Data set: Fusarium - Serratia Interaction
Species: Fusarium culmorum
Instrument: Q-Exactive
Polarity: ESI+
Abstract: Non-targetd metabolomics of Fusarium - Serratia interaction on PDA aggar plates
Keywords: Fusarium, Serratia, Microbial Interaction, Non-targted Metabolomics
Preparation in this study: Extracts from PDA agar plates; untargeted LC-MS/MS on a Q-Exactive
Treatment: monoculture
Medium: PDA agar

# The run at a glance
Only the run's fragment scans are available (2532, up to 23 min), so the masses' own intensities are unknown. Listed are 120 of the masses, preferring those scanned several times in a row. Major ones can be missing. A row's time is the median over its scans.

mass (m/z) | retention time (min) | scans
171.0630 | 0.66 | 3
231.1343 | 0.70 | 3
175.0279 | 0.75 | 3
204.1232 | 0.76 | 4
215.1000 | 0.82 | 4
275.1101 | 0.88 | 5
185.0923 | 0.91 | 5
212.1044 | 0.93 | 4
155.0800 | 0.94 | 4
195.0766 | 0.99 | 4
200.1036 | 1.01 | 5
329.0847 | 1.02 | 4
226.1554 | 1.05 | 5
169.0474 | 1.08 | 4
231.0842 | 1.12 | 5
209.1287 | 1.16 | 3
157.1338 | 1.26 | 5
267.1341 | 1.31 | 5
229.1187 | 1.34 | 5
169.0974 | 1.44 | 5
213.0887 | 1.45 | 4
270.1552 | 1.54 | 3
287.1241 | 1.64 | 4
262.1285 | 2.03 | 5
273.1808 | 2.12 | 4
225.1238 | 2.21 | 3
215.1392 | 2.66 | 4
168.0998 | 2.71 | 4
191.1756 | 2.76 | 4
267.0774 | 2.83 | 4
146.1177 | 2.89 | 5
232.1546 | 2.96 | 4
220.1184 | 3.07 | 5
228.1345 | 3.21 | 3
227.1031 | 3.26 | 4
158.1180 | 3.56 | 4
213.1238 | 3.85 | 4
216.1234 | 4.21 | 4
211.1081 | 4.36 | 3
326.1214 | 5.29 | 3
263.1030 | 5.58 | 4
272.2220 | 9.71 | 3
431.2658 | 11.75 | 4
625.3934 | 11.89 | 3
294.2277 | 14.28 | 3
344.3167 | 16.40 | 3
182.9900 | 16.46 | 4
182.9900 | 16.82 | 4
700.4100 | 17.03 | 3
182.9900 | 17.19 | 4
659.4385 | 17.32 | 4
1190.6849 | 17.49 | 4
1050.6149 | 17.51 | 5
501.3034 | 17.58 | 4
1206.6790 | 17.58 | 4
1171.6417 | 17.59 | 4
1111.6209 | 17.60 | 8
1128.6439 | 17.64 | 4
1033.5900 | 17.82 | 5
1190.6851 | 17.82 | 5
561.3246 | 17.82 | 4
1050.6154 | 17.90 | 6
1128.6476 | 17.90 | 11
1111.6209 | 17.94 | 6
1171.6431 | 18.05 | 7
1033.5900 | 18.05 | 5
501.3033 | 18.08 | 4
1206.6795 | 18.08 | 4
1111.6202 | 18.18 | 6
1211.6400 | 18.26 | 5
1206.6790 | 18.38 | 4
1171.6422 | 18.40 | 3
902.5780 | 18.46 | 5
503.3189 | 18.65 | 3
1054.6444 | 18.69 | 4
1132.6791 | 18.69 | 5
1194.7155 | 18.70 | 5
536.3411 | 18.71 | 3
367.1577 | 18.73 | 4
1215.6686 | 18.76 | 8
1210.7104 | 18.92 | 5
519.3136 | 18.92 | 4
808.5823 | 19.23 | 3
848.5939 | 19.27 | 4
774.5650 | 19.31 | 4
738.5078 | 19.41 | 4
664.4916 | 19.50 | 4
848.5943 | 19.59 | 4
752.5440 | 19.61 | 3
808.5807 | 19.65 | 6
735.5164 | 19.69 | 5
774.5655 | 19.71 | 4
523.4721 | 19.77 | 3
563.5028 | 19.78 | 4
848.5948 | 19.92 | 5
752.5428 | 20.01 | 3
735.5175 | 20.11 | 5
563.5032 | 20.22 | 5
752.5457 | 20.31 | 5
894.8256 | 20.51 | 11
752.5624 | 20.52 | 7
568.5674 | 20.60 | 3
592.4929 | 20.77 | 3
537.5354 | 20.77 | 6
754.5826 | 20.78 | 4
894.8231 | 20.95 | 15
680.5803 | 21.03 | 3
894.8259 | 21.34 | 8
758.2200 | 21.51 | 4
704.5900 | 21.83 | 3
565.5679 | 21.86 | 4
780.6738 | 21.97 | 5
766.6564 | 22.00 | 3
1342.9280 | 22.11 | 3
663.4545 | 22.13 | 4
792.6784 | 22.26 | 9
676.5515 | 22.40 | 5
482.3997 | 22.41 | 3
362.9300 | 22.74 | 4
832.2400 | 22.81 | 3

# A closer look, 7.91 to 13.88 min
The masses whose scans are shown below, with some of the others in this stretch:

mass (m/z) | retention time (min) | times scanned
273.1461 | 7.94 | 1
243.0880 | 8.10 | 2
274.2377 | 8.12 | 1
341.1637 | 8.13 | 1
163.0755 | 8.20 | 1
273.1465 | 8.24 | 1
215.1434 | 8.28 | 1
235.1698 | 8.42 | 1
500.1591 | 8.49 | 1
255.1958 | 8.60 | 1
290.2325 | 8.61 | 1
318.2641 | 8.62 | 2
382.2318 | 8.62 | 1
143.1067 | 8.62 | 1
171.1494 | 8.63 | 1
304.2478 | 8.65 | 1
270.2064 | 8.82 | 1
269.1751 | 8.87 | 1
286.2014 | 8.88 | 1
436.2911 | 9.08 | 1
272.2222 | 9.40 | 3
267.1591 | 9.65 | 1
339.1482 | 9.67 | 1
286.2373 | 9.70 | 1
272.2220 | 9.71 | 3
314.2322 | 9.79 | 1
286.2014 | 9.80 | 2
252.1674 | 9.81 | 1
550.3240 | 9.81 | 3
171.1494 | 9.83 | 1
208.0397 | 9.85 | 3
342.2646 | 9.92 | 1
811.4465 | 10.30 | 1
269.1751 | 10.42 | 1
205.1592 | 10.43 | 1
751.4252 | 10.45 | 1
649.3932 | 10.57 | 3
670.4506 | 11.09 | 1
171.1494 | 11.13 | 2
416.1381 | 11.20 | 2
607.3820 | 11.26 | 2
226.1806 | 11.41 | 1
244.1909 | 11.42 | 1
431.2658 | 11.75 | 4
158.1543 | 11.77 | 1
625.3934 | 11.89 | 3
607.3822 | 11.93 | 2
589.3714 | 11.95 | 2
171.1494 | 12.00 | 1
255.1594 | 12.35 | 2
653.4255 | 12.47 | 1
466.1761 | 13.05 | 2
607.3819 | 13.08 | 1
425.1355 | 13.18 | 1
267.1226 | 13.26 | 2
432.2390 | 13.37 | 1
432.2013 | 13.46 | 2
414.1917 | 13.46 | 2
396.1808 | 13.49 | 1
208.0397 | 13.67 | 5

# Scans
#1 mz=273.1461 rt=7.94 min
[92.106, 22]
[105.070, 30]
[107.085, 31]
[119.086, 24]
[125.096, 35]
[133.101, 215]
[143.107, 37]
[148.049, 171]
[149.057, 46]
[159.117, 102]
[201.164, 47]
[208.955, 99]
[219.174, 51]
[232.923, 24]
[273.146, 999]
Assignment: Ion formula probably C15H22NaO3+. This ion alone may not settle the call. Estimated probability 0.78.
Annotated peaks:
  273.146 C15H22NaO3+ precursor
  159.117 C12H15+
  149.057 C7H10NaO2+
  143.107 C8H15O2+
  133.101 C10H13+
  125.096 C8H13O+
  119.086 C9H11+
  107.085 C8H11+
  105.070 C8H9+

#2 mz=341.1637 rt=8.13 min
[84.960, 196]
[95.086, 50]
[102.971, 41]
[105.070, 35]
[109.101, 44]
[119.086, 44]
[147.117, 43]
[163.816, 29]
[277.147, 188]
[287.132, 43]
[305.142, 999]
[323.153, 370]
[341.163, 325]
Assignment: Losses from the precursor: H2O to 323.153, 2 H2O to 305.142, CH2O2 + H2O to 277.147. Candidate ion formulas, none certain: C14H29O7S+, score 0.71. The first would be C14H28O7S as [M+H]+. Under C14H29O7S+: assigned product ions: 323.153 C14H27O6S+, 305.142 C14H25O5S+, 287.132 C14H23O4S+, 277.147 C13H25O4S+, 147.117 C11H15+, 119.086 C9H11+, 109.101 C8H13+, 95.086 C7H11+.

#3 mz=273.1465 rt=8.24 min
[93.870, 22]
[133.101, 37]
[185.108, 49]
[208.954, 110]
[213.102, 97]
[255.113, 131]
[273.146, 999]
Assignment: The ion is C15H22NaO3+. This ion alone may not settle the call.

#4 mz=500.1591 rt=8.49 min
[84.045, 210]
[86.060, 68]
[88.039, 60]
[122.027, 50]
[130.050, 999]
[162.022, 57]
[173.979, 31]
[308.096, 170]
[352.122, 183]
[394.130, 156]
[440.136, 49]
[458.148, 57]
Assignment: C22H30NO10S+; most likely C22H29NO10S as [M+H]+. No structure assigned. Estimated probability 0.87. Likely class: Carboxylic acids and derivatives.
Annotated peaks:
  458.148 C20H28NO9S+ (loss of C2H2O)
  440.136 C20H26NO8S+ (loss of C2H4O2)
  394.130 C16H26O9S+•
  352.122 C17H22NO5S+
  308.096 C15H18NO4S+
  162.022 C5H8NO3S+
  130.050 C5H8NO3+
  122.027 C3H8NO2S+
  88.039 C3H6NO2+
  86.060 C4H8NO+
  84.045 C4H6NO+

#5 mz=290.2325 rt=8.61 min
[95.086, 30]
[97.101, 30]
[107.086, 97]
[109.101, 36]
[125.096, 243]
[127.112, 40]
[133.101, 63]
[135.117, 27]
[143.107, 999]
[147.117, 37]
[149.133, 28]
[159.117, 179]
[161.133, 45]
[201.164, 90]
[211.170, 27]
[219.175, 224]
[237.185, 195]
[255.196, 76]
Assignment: C15H32NO4+; most likely C15H28O4 as [M+NH4]+. No structure assigned. Estimated probability 0.84.
Annotated peaks:
  255.196 C15H27O3+ (loss of H2O + NH3)
  237.185 C15H25O2+ (loss of 2 H2O + NH3)
  219.175 C15H23O+
  201.164 C15H21+
  161.133 C12H17+
  159.117 C12H15+
  143.107 C8H15O2+
  133.101 C10H13+
  125.096 C8H13O+
  107.086 C8H11+
Chance of each structure for C15H28O4 [M+NH4]+:
  5-hydroxyepicyclonerodiol oxide, CC1C(C2(C)CCC(C(C)(C)O)O2)C(O)CC1(C)O 0.18
  other 0.82

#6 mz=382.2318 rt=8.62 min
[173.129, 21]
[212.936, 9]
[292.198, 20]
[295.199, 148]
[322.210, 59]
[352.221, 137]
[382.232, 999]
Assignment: C17H33N3NaO5+; most likely C17H33N3O5 as [M+Na]+. No structure assigned. Estimated probability 0.87. Likely class: Carboxylic acids and derivatives.
Annotated peaks:
  382.232 C17H33N3NaO5+ precursor
  352.221 C16H31N3NaO4+ (loss of CH2O)
  322.210 C15H29N3NaO3+ (loss of C2H4O2)
  295.199 C14H28N2NaO3+ (loss of C3H5NO2)
  173.129 C8H17N2O2+

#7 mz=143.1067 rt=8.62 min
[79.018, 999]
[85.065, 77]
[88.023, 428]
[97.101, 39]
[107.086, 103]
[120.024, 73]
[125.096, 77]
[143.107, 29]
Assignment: C8H15O2+; most likely C8H14O2 as [M+H]+. No structure assigned. Some main peaks are unassigned, so the spectrum may be mixed.

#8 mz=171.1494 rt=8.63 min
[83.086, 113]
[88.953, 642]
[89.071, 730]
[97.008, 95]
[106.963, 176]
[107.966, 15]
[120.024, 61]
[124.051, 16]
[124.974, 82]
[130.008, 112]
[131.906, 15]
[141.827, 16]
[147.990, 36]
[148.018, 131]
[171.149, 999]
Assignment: Ion formula probably C9H19N2O+. This scan alone may not settle the call.

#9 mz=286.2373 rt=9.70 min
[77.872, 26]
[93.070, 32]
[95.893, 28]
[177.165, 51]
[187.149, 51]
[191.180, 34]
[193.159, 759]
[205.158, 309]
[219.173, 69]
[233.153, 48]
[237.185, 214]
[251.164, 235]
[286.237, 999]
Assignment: Ion formula probably C16H32NO3+. Estimated probability 0.63.
Annotated peaks:
  286.237 C16H32NO3+ precursor
  237.185 C15H25O2+
  205.158 C14H21O+
  193.159 C13H21O+
  191.180 C14H23+
  187.149 C14H19+
  177.165 C13H21+
  93.070 C7H9+

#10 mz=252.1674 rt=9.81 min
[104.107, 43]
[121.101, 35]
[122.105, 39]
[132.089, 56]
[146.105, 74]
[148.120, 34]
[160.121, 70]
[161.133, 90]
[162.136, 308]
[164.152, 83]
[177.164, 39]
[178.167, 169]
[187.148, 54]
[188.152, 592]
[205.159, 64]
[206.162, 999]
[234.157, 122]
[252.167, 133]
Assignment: Losses from the precursor: H2O to 234.157, CH2O2 to 206.162, CH2O2 + H2O to 188.152, C2H2O3 to 178.167.

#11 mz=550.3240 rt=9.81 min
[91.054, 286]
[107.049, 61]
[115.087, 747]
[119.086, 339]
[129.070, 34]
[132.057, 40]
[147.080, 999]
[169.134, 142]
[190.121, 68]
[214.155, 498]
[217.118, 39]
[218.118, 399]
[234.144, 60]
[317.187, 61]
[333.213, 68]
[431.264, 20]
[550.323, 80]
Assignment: Ion formula probably C27H44N5O7+. Estimated probability 0.66.
Annotated peaks:
  550.323 C27H44N5O7+ precursor
  333.213 C14H29N4O5+
  317.187 C18H25N2O3+
  218.118 C13H16NO2+
  214.155 C10H20N3O2+
  169.134 C9H17N2O+
  147.080 C10H11O+
  119.086 C9H11+
  115.087 C5H11N2O+
  107.049 C7H7O+
  91.054 C7H7+

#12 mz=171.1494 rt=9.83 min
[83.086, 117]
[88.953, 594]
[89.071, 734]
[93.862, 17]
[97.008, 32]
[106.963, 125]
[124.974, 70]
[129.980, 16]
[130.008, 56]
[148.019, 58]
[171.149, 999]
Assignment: C9H19N2O+; most likely C9H18N2O as [M+H]+. No structure assigned. This scan alone may not settle the call. Estimated probability 0.78.
Annotated peaks:
  171.149 C9H19N2O+ precursor
  89.071 C3H9N2O+ (loss of C6H10)
  83.086 C6H11+ (loss of C3H8N2O)

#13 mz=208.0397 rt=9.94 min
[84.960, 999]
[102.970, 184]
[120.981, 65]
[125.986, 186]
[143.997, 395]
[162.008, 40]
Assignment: Reads as calcium adduct ion (CaC7H10N3O2+). Estimated probability 0.80.

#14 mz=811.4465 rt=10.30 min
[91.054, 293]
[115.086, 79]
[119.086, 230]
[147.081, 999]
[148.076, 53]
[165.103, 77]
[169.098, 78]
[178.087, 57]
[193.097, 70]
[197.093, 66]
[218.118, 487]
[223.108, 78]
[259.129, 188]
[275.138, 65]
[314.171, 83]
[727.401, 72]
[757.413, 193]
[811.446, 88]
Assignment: Losses from the precursor: 3 H2O to 757.413. Low-mass fragments fit 165.103 C9H13N2O+, 119.086 C9H11+, 115.086 C5H11N2O+, 91.054 C7H7+. Possible markers: 91.054 (benzyl or tropylium).

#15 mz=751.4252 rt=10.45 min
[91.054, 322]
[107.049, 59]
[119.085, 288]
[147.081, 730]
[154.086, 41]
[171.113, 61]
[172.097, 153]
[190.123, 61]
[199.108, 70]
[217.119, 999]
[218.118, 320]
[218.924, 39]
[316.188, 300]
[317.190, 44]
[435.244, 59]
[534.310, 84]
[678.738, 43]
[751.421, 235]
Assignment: Low-mass fragments fit 172.097 C8H14NO3+, 171.113 C8H15N2O2+, 119.085 C9H11+, 107.049 C7H7O+, 91.054 C7H7+. Possible markers: 91.054 (benzyl or tropylium).

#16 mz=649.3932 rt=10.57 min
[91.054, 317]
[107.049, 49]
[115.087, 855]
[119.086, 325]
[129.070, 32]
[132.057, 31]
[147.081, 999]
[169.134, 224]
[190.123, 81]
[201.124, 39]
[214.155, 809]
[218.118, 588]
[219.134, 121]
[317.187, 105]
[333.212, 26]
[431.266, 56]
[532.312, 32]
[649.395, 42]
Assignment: Ion formula probably C32H53N6O8+. Estimated probability 0.59.
Annotated peaks:
  649.395 C32H53N6O8+ precursor
  317.187 C18H25N2O3+
  219.134 C9H19N2O4+
  218.118 C13H16NO2+
  214.155 C10H20N3O2+
  190.123 C12H16NO+
  169.134 C9H17N2O+
  147.081 C10H11O+
  119.086 C9H11+
  115.087 C5H11N2O+
  107.049 C7H7O+
  91.054 C7H7+

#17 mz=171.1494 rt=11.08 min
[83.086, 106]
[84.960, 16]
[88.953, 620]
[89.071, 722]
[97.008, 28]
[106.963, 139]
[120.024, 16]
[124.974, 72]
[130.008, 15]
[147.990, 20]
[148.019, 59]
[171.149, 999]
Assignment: C9H19N2O+; most likely C9H18N2O as [M+H]+. No structure assigned.

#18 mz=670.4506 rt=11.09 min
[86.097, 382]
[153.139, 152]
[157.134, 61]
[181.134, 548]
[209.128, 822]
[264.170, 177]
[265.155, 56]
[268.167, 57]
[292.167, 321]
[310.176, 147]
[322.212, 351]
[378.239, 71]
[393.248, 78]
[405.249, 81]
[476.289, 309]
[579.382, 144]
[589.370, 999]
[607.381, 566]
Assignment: Low-mass fragments fit 157.134 C8H17N2O+, 153.139 C9H17N2+, 86.097 C5H12N+. Possible markers: 86.097 (leucine or isoleucine immonium).

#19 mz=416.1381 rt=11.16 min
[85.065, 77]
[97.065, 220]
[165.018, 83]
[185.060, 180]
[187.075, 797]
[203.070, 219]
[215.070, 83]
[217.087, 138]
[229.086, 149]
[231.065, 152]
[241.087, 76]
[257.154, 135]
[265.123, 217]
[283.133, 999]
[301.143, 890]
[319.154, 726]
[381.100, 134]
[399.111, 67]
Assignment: The ion is C18H26NO8S+. Estimated probability 0.97. Likely class: Macrolides and analogues.
Annotated peaks:
  399.111 C18H23O8S+ (loss of NH3)
  381.100 C18H21O7S+ (loss of H2O + NH3)
  319.154 C18H23O5+ (loss of H3NO3S)
  257.154 C17H21O2+
  241.087 C15H13O3+
  231.065 C13H11O4+
  229.086 C14H13O3+
  217.087 C13H13O3+
  215.070 C13H11O3+
  203.070 C12H11O3+
  187.075 C12H11O2+
  185.060 C12H9O2+
  165.018 C8H5O4+
  97.065 C6H9O+
  85.065 C5H9O+

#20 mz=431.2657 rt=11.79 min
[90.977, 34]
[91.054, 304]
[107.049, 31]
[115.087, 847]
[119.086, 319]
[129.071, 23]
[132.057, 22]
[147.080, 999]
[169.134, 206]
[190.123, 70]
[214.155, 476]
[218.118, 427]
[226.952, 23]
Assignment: C23H35N4O4+; most likely C23H34N4O4 as [M+H]+. No structure assigned. Estimated probability 0.73.
Annotated peaks:
  218.118 C13H16NO2+
  214.155 C10H20N3O2+
  190.123 C12H16NO+
  169.134 C9H17N2O+
  147.080 C10H11O+
  119.086 C9H11+
  115.087 C5H11N2O+
  91.054 C7H7+

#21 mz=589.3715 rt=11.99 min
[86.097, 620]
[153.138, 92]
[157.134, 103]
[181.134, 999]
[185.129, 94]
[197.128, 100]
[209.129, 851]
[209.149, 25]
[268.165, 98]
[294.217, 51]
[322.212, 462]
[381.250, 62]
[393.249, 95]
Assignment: Ion formula probably C30H49N6O6+. Estimated probability 0.51.
Annotated peaks:
  393.249 C20H33N4O4+
  381.250 C19H33N4O4+
  322.212 C17H28N3O3+
  268.165 C13H22N3O3+
  209.129 C11H17N2O2+
  197.128 C10H17N2O2+
  185.129 C9H17N2O2+
  181.134 C10H17N2O+
  157.134 C8H17N2O+
  153.138 C9H17N2+
  86.097 C5H12N+

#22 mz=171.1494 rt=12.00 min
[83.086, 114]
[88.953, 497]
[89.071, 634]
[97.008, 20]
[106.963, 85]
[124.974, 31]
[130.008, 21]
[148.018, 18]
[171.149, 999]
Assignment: C9H19N2O+; most likely C9H18N2O as [M+H]+. No structure assigned. This scan alone may not settle the call. Estimated probability 0.78.
Annotated peaks:
  171.149 C9H19N2O+ precursor
  89.071 C3H9N2O+ (loss of C6H10)
  83.086 C6H11+ (loss of C3H8N2O)

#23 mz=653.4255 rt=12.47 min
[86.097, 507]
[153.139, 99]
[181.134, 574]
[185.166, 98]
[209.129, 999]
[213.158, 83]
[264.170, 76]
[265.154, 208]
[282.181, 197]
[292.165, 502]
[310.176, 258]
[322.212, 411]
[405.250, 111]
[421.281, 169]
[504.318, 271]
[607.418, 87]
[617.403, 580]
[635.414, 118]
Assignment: C32H57N6O8+; most likely C32H56N6O8 as [M+H]+. No structure assigned. Estimated probability 0.77. Likely class: Carboxylic acids and derivatives.
Annotated peaks:
  635.414 C32H55N6O7+ (loss of H2O)
  617.403 C32H53N6O6+ (loss of 2 H2O)
  607.418 C31H55N6O6+ (loss of CH2O2)
  504.318 C26H42N5O5+
  322.212 C17H28N3O3+
  310.176 C15H24N3O4+
  292.165 C15H22N3O3+
  282.181 C14H24N3O3+
  265.154 C12H19N5O2+•
  209.129 C11H17N2O2+
  185.166 C10H21N2O+
  181.134 C10H17N2O+
  153.139 C9H17N2+
  86.097 C5H12N+

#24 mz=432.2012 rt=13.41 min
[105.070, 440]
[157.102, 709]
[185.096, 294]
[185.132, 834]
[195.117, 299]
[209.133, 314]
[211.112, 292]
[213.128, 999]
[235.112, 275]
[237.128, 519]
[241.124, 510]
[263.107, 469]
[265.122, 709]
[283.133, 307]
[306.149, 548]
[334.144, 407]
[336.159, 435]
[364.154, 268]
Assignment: Reads as calcium adduct ion (CaC17H34N3O7+). Estimated probability 0.72.

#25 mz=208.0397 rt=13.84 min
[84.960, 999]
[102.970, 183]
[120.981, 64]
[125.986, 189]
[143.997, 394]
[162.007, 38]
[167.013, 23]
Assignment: Reads as calcium adduct ion (CaC7H10N3O2+). Estimated probability 0.80.

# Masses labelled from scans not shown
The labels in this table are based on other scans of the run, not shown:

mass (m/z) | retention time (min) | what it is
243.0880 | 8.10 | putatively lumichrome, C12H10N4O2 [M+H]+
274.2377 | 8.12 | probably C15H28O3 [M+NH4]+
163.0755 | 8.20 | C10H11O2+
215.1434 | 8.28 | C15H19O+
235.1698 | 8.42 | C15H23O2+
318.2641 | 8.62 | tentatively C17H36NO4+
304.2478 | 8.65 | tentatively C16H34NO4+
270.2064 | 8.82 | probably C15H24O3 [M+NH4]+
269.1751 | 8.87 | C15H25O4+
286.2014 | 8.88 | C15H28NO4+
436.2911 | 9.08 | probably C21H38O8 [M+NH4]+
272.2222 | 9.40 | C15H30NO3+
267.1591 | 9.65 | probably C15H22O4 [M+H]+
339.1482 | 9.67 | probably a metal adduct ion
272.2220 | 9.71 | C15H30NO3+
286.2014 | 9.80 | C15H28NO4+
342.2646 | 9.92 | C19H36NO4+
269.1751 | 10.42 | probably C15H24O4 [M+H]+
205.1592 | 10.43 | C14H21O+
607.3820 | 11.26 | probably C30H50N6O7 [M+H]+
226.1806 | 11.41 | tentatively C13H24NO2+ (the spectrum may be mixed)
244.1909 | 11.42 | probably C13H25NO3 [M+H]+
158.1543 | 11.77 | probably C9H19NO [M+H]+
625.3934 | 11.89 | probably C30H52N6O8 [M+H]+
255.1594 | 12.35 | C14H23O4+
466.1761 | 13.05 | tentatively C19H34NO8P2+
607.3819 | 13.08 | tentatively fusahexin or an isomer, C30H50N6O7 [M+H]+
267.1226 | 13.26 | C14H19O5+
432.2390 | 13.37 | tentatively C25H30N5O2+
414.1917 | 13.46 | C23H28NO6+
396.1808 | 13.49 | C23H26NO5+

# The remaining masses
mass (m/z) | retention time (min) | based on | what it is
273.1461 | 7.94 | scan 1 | tentatively C15H22NaO3+
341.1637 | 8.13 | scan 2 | unknown
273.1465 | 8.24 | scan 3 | probably C15H22NaO3+
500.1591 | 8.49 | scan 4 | probably C22H29NO10S [M+H]+
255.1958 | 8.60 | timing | probably [M+H-H2O]+ of the molecule that gives 290.2325 (C15H28O4)
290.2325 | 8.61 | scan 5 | probably C15H28O4 [M+NH4]+
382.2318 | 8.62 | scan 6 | probably C17H33N3O5 [M+Na]+
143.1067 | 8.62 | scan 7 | probably C8H14O2 [M+H]+ (the spectrum may be mixed)
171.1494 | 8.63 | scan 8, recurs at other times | tentatively C9H19N2O+ (perhaps background, or a peak's tail)
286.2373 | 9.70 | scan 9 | tentatively C16H32NO3+
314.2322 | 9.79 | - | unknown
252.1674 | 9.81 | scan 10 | unknown
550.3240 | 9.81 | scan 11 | tentatively C27H44N5O7+
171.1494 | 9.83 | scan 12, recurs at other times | probably C9H18N2O [M+H]+ (perhaps background, or a peak's tail)
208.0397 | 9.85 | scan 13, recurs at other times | probably a calcium adduct ion (perhaps background, or a peak's tail)
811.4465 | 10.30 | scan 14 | unknown
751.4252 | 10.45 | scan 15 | unknown
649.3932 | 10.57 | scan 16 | tentatively C32H53N6O8+
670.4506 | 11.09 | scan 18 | unknown
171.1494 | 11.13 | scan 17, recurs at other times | probably C9H18N2O [M+H]+ (perhaps background, or a peak's tail)
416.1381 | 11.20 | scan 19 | C18H26NO8S+
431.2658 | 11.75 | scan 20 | probably C23H34N4O4 [M+H]+
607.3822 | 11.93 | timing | probably [M+H-H2O]+ of the molecule that gives 625.3934 (C30H52N6O8)
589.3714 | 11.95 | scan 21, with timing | probably [M+H-2H2O]+ of the molecule that gives 625.3934 (C30H52N6O8)
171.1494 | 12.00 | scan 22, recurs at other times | probably C9H18N2O [M+H]+ (perhaps background, or a peak's tail)
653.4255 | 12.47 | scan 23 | probably C32H56N6O8 [M+H]+
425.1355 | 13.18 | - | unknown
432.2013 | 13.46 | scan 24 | probably a calcium adduct ion
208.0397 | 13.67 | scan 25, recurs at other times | probably a calcium adduct ion (perhaps background, or a peak's tail)

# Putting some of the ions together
- At 8.61 min, 2 masses probably come from one molecule, C15H28O4: 290.2325 [M+NH4]+ and 255.1958 [M+H-H2O]+.
- At 11.89 min, 3 masses probably come from one molecule, C30H52N6O8: 625.3934 [M+H]+, 607.3822 [M+H-H2O]+ and 589.3714 [M+H-2H2O]+.